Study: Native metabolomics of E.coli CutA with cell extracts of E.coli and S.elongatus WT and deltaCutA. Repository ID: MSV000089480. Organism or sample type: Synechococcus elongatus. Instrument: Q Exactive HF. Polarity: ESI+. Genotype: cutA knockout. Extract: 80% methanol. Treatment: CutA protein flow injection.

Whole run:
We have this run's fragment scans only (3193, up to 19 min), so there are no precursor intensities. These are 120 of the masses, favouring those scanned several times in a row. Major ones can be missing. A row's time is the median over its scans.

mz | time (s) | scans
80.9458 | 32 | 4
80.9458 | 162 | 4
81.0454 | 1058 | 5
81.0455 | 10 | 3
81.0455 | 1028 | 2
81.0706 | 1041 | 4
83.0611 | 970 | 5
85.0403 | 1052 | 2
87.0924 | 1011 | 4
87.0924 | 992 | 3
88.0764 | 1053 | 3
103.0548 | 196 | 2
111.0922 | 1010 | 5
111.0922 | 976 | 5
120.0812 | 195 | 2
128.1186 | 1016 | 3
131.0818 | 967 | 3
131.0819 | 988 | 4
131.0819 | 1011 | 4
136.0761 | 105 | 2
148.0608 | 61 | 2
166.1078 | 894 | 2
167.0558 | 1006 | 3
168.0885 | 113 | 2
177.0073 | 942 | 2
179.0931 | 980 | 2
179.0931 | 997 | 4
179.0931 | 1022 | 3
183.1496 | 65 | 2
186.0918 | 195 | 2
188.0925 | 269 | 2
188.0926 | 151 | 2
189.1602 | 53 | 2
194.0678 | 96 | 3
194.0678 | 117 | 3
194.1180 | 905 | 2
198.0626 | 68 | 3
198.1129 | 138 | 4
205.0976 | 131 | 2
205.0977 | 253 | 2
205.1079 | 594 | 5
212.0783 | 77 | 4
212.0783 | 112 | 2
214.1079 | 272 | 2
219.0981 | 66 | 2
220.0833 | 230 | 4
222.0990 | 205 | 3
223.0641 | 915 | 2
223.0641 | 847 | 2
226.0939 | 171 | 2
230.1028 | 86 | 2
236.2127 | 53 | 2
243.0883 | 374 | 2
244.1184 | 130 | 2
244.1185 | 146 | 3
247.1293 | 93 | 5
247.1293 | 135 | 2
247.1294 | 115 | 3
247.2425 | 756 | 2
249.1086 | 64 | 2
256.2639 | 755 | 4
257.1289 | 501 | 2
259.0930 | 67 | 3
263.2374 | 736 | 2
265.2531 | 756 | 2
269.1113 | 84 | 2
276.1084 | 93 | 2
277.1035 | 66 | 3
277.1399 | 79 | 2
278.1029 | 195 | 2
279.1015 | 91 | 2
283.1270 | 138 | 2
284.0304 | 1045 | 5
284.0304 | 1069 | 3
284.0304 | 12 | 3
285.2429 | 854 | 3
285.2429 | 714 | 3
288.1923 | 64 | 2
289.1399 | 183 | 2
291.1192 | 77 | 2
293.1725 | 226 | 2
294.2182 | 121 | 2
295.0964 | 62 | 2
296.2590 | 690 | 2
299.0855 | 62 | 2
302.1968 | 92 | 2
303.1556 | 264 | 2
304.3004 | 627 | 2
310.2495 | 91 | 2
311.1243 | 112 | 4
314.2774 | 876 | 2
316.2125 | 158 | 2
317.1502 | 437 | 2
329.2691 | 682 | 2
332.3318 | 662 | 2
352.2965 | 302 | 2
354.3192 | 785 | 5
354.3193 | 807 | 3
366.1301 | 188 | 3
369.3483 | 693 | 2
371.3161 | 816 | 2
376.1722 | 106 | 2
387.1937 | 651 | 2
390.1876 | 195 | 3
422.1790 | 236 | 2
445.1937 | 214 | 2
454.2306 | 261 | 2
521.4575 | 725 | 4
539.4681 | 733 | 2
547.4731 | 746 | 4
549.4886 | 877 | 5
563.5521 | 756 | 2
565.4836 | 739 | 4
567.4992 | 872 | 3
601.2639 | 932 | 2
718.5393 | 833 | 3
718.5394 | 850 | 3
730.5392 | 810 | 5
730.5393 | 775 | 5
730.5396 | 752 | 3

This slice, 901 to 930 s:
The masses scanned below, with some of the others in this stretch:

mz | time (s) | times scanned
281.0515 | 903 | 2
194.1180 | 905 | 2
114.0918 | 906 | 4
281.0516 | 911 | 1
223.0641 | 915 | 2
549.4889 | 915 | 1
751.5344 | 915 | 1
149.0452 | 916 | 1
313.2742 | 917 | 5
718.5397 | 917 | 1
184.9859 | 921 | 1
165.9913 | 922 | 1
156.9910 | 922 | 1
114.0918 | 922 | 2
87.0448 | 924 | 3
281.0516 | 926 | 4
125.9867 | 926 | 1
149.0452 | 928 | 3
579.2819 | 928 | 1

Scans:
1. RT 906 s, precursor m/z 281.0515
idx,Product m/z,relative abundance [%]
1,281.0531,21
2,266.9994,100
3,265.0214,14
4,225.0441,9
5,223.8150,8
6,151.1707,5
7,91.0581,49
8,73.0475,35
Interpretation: Reads as siloxane background ion.

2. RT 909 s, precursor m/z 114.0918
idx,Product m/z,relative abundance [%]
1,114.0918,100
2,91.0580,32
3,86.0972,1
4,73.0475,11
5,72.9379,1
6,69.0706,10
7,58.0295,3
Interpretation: Ion formula C6H12NO+; adduct and structure open.

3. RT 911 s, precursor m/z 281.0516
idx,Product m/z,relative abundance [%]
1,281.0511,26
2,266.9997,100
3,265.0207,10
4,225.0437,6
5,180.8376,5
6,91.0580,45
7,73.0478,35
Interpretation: Reads as siloxane background ion.

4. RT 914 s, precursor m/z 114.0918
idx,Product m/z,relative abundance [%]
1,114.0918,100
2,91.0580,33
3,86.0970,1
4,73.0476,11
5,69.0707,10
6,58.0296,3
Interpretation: Ion formula C6H12NO+; adduct and structure open.

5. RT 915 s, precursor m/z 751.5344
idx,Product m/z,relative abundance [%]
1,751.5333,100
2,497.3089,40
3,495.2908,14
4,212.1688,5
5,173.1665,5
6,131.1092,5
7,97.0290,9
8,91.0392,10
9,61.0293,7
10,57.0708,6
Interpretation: By mass alone: 97.0290 C5H5O2+, 91.0392 C3H7O3+. Formula: undetermined. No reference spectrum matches.

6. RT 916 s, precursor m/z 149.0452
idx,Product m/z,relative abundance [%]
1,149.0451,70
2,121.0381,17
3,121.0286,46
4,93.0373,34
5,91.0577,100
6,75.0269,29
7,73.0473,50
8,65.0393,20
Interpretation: Formula: undetermined. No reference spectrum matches.

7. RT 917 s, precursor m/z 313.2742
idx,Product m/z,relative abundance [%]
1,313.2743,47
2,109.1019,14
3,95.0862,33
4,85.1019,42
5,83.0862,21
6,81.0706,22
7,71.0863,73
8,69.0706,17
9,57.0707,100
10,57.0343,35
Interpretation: Likely the lipid MG 16:0 (C19H38O4, [M+H-H2O]+).
Peaks:
57.0343 = C3H5O+
57.0707 = C4H9+
69.0706 = C5H9+
71.0863 = C5H11+
81.0706 = C6H9+
83.0862 = C6H11+
85.1019 = C6H13+
95.0862 = C7H11+
109.1019 = C8H13+
313.2743 = C19H37O3+ precursor

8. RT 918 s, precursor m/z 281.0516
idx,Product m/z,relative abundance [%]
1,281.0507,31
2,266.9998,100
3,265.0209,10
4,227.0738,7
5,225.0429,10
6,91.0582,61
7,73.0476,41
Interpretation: Reads as siloxane background ion.

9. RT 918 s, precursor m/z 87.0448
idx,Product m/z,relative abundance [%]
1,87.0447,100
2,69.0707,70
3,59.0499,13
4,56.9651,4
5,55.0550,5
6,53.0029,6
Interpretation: Mass differences fit CO to 59.0499. By mass alone: 59.0499 C3H7O+. Formula: undetermined. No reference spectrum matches.

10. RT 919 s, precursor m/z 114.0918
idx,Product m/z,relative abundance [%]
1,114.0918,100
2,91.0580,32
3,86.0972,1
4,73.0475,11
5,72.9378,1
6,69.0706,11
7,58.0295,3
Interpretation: Ion formula C6H12NO+; adduct and structure open.

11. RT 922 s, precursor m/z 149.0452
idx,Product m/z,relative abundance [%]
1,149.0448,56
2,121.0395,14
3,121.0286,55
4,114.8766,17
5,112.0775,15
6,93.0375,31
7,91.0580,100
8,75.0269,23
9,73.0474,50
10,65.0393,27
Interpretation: Formula: undetermined. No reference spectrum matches.

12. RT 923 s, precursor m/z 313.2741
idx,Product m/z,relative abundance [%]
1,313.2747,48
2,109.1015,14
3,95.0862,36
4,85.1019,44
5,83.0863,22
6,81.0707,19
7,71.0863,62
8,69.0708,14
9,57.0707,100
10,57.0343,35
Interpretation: Likely the lipid MG 16:0 (C19H38O4, [M+H-H2O]+).
Peaks:
57.0343 = C3H5O+
57.0707 = C4H9+
69.0708 = C5H9+
71.0863 = C5H11+
81.0707 = C6H9+
83.0863 = C6H11+
85.1019 = C6H13+
95.0862 = C7H11+
109.1015 = C8H13+
313.2747 = C19H37O3+ precursor

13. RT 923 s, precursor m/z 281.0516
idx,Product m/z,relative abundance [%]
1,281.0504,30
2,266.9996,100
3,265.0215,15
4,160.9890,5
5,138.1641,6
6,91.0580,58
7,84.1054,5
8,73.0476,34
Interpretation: Reads as siloxane background ion.

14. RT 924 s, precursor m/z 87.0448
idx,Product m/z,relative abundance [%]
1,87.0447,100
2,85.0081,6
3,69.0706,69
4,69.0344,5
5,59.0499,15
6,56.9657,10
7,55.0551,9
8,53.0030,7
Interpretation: Mass differences fit CO to 59.0499. By mass alone: 59.0499 C3H7O+. Formula: undetermined. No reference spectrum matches.

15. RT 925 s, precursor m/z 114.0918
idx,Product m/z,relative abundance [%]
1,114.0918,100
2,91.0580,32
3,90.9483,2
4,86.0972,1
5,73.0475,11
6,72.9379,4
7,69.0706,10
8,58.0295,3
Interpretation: Ion formula C6H12NO+; adduct and structure open.

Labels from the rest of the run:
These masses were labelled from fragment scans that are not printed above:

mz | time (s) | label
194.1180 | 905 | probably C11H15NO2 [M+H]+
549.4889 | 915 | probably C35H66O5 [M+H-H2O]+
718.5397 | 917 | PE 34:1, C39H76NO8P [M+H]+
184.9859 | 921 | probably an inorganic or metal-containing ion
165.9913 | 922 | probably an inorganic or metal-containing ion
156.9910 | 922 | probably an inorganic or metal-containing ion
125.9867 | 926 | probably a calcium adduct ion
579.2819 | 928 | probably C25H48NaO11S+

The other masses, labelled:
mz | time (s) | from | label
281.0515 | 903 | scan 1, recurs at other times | probably a siloxane background ion (perhaps background, or a peak's tail)
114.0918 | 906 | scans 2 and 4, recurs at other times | probably C6H12NO+ (perhaps background, or a peak's tail)
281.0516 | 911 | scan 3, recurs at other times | probably a siloxane background ion (perhaps background, or a peak's tail)
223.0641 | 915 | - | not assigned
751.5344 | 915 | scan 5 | not assigned
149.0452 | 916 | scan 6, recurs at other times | not assigned (perhaps background, or a peak's tail)
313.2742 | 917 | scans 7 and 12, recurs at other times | likely MG 16:0, C19H38O4 [M+H-H2O]+ (perhaps background, or a peak's tail)
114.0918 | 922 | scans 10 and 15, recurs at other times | probably C6H12NO+ (perhaps background, or a peak's tail)
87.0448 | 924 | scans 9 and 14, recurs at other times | not assigned (perhaps background, or a peak's tail)
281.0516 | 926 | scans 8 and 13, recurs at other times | probably a siloxane background ion (perhaps background, or a peak's tail)
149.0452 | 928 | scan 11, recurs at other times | not assigned (perhaps background, or a peak's tail)